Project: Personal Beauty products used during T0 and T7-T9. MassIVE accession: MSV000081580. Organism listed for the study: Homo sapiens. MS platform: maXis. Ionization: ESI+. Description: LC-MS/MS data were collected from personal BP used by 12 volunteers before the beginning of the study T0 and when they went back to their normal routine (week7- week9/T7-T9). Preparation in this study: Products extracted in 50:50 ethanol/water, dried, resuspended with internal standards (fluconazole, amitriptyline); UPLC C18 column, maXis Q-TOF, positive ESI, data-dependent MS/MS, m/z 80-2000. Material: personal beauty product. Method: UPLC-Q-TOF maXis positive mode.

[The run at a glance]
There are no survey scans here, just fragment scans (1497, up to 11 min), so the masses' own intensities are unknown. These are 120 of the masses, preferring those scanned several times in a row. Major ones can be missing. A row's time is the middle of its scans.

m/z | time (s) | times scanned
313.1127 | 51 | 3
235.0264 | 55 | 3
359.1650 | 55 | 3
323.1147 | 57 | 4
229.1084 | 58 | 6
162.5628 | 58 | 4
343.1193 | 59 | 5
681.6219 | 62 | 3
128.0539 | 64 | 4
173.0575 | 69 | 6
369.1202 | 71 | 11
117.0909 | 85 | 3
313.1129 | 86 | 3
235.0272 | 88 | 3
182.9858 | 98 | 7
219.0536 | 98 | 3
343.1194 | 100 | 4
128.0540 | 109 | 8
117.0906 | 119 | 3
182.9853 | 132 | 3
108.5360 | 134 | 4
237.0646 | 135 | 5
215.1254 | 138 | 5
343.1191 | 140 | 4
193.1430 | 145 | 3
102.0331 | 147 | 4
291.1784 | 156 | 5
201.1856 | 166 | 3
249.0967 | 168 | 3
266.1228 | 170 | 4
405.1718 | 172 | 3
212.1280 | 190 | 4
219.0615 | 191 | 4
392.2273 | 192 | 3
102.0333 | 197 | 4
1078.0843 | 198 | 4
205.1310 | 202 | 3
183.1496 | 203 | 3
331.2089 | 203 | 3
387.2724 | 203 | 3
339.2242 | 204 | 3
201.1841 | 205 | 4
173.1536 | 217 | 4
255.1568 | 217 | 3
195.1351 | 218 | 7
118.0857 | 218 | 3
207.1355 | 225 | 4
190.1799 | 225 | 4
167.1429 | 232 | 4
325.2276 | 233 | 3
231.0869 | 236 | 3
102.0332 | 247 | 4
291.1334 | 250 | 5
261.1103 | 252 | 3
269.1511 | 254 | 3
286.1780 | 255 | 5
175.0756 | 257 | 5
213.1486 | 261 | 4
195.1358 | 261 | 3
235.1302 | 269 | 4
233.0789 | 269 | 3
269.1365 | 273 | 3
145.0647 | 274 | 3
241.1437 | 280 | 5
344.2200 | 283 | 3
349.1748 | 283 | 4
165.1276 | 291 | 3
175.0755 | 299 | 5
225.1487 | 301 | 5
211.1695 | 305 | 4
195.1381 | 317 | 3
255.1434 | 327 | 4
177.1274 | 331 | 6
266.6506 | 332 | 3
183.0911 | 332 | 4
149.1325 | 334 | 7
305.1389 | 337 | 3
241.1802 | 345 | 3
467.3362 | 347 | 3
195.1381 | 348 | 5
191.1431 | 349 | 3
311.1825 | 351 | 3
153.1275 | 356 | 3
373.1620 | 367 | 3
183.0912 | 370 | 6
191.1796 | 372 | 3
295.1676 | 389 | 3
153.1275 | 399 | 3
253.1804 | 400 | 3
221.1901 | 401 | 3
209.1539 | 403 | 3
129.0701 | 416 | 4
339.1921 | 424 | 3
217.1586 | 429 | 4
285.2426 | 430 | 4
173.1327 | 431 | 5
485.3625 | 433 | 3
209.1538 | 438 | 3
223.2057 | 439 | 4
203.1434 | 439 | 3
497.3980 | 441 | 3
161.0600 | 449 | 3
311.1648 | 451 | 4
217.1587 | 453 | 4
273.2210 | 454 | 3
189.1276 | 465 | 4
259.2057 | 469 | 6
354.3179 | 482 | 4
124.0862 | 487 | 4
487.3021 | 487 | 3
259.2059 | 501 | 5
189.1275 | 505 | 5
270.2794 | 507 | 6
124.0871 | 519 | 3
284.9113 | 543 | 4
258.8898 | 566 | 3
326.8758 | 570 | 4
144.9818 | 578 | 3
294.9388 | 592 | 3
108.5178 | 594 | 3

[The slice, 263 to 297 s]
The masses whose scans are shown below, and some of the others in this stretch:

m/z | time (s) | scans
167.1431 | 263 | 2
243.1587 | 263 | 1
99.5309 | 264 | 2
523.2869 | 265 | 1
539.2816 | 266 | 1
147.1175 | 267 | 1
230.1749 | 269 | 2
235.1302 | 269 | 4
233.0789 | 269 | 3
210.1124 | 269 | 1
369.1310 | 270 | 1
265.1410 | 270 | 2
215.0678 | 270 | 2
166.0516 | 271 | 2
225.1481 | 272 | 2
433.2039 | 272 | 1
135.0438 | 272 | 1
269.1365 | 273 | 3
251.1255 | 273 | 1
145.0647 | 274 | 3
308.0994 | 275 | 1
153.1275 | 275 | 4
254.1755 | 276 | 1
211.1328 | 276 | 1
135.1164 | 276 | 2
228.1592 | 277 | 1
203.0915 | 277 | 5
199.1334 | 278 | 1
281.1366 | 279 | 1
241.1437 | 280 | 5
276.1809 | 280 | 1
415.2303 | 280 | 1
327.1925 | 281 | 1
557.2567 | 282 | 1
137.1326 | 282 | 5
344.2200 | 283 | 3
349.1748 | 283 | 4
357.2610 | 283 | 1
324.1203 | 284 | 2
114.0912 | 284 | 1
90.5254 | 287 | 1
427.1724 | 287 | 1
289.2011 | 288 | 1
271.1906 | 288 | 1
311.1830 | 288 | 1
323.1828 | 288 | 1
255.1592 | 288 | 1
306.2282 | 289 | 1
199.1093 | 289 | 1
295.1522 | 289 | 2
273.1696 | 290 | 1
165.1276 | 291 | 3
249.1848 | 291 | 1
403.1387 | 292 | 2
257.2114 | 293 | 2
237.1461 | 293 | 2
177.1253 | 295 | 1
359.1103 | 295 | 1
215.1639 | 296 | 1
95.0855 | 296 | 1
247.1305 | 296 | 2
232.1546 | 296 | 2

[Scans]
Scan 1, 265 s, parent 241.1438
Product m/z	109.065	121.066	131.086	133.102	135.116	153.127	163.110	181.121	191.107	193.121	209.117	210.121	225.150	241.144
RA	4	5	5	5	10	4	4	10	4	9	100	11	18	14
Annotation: Tentative composition C13H21O4+.
Fragment ions: 241.144 = C13H21O4+ precursor; 209.117 = C12H17O3+ (loss of CH4O); 193.121 = C12H17O2+ (loss of CH4O2); 191.107 = C12H15O2+; 181.121 = C11H17O2+ (loss of C2H4O2); 153.127 = C10H17O+ (loss of C3H4O3); 135.116 = C10H15+; 133.102 = C10H13+; 131.086 = C10H11+; 121.066 = C8H9O+; 109.065 = C7H9O+
Structure candidates for C13H20O4 [M+H]+, most likely first: methyl 2-[3-oxo-2-(5-oxopentyl)cyclopentyl]acetate, COC(=O)CC1CCC(=O)C1CCCCC=O 0.09; methyl 2-oxo-1-(3-oxobutyl)cycloheptane-1-carboxylate, COC(=O)C1(CCC(C)=O)CCCCCC1=O 0.07; other 0.84

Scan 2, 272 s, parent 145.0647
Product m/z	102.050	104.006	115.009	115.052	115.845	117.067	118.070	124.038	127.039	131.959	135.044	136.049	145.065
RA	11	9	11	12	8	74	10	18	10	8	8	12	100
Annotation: C10H9O+; most likely C10H8O as [M+H]+. No structure assigned.

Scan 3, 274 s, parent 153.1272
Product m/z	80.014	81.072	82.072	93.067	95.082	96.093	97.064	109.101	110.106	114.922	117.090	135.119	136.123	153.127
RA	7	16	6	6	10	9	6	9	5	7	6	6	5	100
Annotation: Ion formula C10H17O+; adduct and structure open.

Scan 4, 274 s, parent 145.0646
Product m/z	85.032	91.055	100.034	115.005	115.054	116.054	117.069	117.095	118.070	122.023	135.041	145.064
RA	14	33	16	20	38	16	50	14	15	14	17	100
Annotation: C10H9O+; most likely C10H8O as [M+H]+. No structure assigned.

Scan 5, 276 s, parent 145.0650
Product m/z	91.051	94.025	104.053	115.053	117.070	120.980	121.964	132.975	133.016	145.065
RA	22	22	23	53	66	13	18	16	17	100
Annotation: C10H9O+; most likely C10H8O as [M+H]+. No structure assigned.

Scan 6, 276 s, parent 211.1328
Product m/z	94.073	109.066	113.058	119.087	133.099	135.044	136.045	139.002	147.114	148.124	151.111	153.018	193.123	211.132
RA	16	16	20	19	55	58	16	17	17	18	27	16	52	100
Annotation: Ion formula C12H19O3+; adduct and structure open. Much of the strong signal is not assigned to this ion.

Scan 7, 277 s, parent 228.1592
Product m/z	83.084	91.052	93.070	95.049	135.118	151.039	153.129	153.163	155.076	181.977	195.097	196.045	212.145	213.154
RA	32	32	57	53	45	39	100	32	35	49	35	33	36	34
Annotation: Tentative composition C12H22NO3+. Much of the strong signal is not assigned to this ion.

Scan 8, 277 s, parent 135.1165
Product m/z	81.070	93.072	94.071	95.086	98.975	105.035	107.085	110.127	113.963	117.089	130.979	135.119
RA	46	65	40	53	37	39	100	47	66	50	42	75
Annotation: Tentative composition C10H15+.

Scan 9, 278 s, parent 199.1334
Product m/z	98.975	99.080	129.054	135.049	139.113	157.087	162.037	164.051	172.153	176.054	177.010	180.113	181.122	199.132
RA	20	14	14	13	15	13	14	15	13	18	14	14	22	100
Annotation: Tentative composition C11H19O3+.

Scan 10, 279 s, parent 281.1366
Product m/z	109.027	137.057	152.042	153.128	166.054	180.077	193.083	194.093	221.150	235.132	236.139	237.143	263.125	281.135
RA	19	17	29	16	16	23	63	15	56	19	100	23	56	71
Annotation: Tentative composition C13H22NaO5+. Another ion of the same compound would help confirm this.
Fragment ions: 281.135 = C13H22NaO5+ precursor; 263.125 = C13H20NaO4+ (loss of H2O); 235.132 = C12H20NaO3+ (loss of CH2O2); 193.083 = C9H14NaO3+ (loss of C4H8O2); 153.128 = C10H17O+; 137.057 = C6H10NaO2+

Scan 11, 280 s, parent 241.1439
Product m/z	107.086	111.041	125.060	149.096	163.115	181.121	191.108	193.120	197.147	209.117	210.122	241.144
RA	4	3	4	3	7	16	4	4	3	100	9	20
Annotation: C13H21O4+; most likely C13H20O4 as [M+H]+. No structure assigned.
Fragment ions: 241.144 = C13H21O4+ precursor; 209.117 = C12H17O3+ (loss of CH4O); 181.121 = C11H17O2+ (loss of C2H4O2)

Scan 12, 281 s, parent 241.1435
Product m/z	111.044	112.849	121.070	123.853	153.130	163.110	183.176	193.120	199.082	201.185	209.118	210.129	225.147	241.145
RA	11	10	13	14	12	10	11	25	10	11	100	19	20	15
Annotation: Tentative composition C13H21O4+.

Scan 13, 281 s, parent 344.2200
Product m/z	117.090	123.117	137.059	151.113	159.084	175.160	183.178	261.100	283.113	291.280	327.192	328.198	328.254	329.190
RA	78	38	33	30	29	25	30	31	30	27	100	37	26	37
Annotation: Precursor loses NH3 to 327.192. Small ions: 151.113 C10H15O+, 123.117 C9H15+. Formula candidates: C16H30N3O5+ 0.13.

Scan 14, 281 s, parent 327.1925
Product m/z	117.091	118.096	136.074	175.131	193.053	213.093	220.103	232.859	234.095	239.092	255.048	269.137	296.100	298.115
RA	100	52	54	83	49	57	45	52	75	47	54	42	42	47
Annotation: Unassigned.

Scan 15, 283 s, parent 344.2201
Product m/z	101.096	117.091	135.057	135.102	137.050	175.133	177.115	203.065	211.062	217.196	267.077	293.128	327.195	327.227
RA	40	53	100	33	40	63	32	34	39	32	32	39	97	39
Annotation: Precursor loses NH3 to 327.195. Small ions: 135.102 C6H15O3+.

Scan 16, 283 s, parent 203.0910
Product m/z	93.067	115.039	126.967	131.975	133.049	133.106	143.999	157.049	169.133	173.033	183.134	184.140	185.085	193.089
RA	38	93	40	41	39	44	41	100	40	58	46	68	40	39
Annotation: Tentative composition C9H15O5+. Much of the strong signal is not assigned to this ion.

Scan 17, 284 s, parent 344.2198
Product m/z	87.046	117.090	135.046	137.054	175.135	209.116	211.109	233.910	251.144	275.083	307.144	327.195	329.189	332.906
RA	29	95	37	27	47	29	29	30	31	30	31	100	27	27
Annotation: Formula candidates: C21H30NO3+ 0.26.

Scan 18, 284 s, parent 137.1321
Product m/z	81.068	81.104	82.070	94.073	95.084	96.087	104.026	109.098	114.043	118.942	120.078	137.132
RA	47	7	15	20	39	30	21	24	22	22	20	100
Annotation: Ion formula C10H17+; adduct and structure open. Much of the strong signal is not assigned to this ion.

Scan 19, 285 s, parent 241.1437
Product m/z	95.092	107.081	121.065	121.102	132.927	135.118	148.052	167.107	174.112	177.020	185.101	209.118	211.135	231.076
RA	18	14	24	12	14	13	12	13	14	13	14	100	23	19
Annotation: Tentative composition C13H21O4+.

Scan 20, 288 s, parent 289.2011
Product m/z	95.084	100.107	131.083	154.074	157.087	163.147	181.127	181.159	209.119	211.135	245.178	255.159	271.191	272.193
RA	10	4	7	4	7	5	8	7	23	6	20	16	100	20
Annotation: Tentative composition C15H29O5+.
Fragment ions: 271.191 = C15H27O4+ (loss of H2O); 255.159 = C14H23O4+; 181.159 = C12H21O+; 163.147 = C12H19+; 157.087 = C8H13O3+

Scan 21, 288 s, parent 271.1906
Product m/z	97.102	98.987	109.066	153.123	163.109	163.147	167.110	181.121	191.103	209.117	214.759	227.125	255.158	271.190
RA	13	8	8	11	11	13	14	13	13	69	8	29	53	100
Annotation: Tentative composition C15H27O4+.
Fragment ions: 271.190 = C15H27O4+ precursor; 255.158 = C14H23O4+ (loss of CH4); 209.117 = C12H17O3+; 181.121 = C11H17O2+ (loss of C4H10O2); 163.147 = C12H19+; 109.066 = C7H9O+; 97.102 = C7H13+
Structure candidates for C15H26O4 [M+H]+, most likely first: Ethylene brassylate, O=C1CCCCCCCCCCCC(=O)OCCO1 0.23; other 0.77

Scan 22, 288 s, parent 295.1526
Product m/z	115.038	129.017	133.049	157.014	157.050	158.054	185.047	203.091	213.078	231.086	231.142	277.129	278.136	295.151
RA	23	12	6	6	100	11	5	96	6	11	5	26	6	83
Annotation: Tentative composition C14H24NaO5+. Another ion of the same compound would help confirm this.
Fragment ions: 295.151 = C14H24NaO5+ precursor; 203.091 = C9H15O5+ (loss of C5H9Na); 157.050 = C7H9O4+; 133.049 = C5H9O4+; 115.038 = C5H7O3+

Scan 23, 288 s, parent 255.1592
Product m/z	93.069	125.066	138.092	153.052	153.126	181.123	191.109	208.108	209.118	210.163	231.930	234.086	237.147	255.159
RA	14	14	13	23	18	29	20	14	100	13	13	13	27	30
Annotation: Tentative composition C14H23O4+.
Fragment ions: 255.159 = C14H23O4+ precursor; 237.147 = C14H21O3+ (loss of H2O); 209.118 = C12H17O3+ (loss of C2H6O); 181.123 = C11H17O2+ (loss of C3H6O2); 153.126 = C10H17O+; 93.069 = C7H9+

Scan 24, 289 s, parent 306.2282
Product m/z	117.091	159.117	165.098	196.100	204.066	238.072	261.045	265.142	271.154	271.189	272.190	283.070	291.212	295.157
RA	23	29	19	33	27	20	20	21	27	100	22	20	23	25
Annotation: Precursor loses H2O + NH3 to 271.189.

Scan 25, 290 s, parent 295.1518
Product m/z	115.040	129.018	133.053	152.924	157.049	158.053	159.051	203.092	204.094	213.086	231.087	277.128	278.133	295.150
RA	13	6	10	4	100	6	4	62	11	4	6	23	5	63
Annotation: Tentative composition C14H24NaO5+. Another ion of the same compound would help confirm this.
Fragment ions: 295.150 = C14H24NaO5+ precursor; 203.092 = C9H15O5+ (loss of C5H9Na); 157.049 = C7H9O4+; 129.018 = C5H5O4+; 115.040 = C5H7O3+

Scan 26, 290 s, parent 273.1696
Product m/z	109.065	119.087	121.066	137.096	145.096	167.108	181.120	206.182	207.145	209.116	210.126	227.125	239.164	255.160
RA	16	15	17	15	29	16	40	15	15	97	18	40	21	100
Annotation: Tentative composition C14H25O5+.

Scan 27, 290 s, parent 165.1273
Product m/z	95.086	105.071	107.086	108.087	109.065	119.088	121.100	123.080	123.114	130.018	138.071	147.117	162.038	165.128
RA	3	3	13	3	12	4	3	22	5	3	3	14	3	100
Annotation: C11H17O+; most likely C11H16O as [M+H]+. No structure assigned.
Fragment ions: 165.128 = C11H17O+ precursor; 147.117 = C11H15+ (loss of H2O); 123.080 = C8H11O+ (loss of C3H6); 121.100 = C9H13+ (loss of C2H4O); 109.065 = C7H9O+ (loss of C4H8); 107.086 = C8H11+ (loss of C3H6O); 105.071 = C8H9+ (loss of C3H8O); 95.086 = C7H11+ (loss of C4H6O)
Structure candidates for C11H16O [M+H]+, most likely first: Jasmone, CCC=CCC1=C(C)CCC1=O 0.24; 10-methylspiro[4.5]dec-6-en-8-one, CC1CC(=O)C=CC12CCCC2 0.08; 1,7a-dimethyl-2,3,6,7-tetrahydro-1H-inden-5-one, CC1CCC2=CC(=O)CCC21C 0.06; other 0.62

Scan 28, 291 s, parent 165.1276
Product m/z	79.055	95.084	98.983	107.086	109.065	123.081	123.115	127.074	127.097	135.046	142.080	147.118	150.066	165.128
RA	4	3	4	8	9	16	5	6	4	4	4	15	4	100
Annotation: C11H17O+; most likely C11H16O as [M+H]+. No structure assigned.
Fragment ions: 165.128 = C11H17O+ precursor; 147.118 = C11H15+ (loss of H2O); 123.115 = C9H15+ (loss of C2H2O); 123.081 = C8H11O+ (loss of C3H6); 109.065 = C7H9O+ (loss of C4H8); 107.086 = C8H11+ (loss of C3H6O); 95.084 = C7H11+ (loss of C4H6O); 79.055 = C6H7+ (loss of C5H10O)
Structure candidates for C11H16O [M+H]+, most likely first: Jasmone, CCC=CCC1=C(C)CCC1=O 0.26; 6,6-dimethyl-4,5,7,7a-tetrahydro-1H-inden-2-one, CC1(C)CCC2=CC(=O)CC2C1 0.11; 4-butylidene-2-methylcyclohexa-1,5-dien-1-ol, CCCC=C1C=CC(O)=C(C)C1 0.05; other 0.58

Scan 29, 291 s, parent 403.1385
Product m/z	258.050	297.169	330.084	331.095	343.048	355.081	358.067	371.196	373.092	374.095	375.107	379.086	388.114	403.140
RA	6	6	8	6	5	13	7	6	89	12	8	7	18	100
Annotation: C21H23O8+; most likely C21H22O8 as [M+H]+. No structure assigned.
Fragment ions: 403.140 = C21H23O8+ precursor; 375.107 = C19H19O8+ (loss of C2H4); 373.092 = C19H17O8+ (loss of C2H6); 355.081 = C19H15O7+; 331.095 = C21H15O4+
Structure candidates for C21H22O8 [M+H]+, most likely first: Hexamethylquercetagetin, COc1ccc(-c2oc3cc(OC)c(OC)c(OC)c3c(=O)c2OC)cc1OC 0.09; COc1ccc(OC)c(-c2cc(=O)c3c(OC)c(OC)c(OC)c(OC)c3o2)c1 0.08; Nobiletin, COc1ccc(-c2cc(=O)c3c(OC)c(OC)c(OC)c(OC)c3o2)cc1OC 0.06; other 0.77

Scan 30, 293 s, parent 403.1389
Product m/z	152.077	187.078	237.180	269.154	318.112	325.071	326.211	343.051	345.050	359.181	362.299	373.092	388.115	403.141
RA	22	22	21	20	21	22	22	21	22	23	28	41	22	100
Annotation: Tentative composition C21H23O8+. Much of the strong signal is not assigned to this ion.

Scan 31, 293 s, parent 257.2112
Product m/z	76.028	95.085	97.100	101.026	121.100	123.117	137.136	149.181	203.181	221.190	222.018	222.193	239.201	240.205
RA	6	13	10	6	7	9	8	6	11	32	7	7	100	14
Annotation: Ion formula C15H29O3+; adduct and structure open.
Fragment ions: 239.201 = C15H27O2+ (loss of H2O); 221.190 = C15H25O+ (loss of 2 H2O); 123.117 = C9H15+; 121.100 = C9H13+; 97.100 = C7H13+; 95.085 = C7H11+

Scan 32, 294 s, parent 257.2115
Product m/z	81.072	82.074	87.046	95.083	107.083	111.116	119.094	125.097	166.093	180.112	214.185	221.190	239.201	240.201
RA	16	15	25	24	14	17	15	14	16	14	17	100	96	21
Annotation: Ion formula C15H29O3+; adduct and structure open.

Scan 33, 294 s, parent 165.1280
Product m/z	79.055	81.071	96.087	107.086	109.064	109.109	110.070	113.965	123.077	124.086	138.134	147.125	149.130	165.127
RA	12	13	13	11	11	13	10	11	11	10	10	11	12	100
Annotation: C11H17O+; most likely C11H16O as [M+H]+. No structure assigned.

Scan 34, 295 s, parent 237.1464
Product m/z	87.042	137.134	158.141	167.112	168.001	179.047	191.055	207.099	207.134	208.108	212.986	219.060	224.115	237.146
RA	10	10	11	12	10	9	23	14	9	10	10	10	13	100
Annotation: Tentative composition C12H22NaO3+. Another ion of the same compound would help confirm this.

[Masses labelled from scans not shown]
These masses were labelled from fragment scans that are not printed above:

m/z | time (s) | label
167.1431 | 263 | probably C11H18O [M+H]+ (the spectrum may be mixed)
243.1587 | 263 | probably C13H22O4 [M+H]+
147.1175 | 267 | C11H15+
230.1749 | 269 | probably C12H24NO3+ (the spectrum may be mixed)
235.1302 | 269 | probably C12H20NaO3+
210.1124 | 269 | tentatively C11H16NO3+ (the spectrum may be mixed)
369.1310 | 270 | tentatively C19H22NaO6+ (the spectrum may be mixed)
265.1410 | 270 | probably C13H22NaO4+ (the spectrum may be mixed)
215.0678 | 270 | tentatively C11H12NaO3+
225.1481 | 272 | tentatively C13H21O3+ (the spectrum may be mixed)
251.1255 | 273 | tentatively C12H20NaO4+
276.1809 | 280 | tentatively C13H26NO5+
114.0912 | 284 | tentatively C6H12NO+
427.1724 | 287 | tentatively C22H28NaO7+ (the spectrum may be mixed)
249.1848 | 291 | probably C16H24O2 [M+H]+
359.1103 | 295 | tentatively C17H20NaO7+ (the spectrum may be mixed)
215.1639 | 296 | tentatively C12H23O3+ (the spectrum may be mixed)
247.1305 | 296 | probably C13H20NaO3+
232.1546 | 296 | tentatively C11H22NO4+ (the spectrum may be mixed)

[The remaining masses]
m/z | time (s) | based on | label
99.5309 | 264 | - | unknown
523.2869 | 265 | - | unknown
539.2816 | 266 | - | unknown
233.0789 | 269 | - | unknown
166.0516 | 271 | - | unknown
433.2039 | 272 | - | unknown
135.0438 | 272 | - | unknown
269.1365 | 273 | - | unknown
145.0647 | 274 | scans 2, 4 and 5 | probably C10H8O [M+H]+
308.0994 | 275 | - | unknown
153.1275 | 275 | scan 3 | probably C10H17O+
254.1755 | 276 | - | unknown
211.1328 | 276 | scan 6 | probably C12H19O3+ (the spectrum may be mixed)
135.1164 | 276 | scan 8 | tentatively C10H15+
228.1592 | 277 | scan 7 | tentatively C12H22NO3+ (the spectrum may be mixed)
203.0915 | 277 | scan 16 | tentatively C9H15O5+ (the spectrum may be mixed)
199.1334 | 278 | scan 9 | tentatively C11H19O3+
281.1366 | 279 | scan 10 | tentatively C13H22NaO5+
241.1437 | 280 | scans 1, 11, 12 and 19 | probably C13H20O4 [M+H]+
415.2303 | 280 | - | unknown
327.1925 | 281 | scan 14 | unknown
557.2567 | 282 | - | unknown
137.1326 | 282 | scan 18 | probably C10H17+ (the spectrum may be mixed)
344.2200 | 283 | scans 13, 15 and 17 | unknown
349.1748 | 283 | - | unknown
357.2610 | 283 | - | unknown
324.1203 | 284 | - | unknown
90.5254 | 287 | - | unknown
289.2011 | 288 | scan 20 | tentatively C15H29O5+
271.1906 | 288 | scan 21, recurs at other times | tentatively C15H27O4+ (perhaps background, or a peak's tail)
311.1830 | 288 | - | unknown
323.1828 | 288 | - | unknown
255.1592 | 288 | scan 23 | tentatively C14H23O4+
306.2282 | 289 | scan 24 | unknown
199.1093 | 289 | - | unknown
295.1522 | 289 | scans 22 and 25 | tentatively C14H24NaO5+
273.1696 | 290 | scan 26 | tentatively C14H25O5+
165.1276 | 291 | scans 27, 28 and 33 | probably C11H16O [M+H]+
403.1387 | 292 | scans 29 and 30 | probably C21H22O8 [M+H]+
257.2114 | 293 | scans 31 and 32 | C15H29O3+
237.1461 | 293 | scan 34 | tentatively C12H22NaO3+
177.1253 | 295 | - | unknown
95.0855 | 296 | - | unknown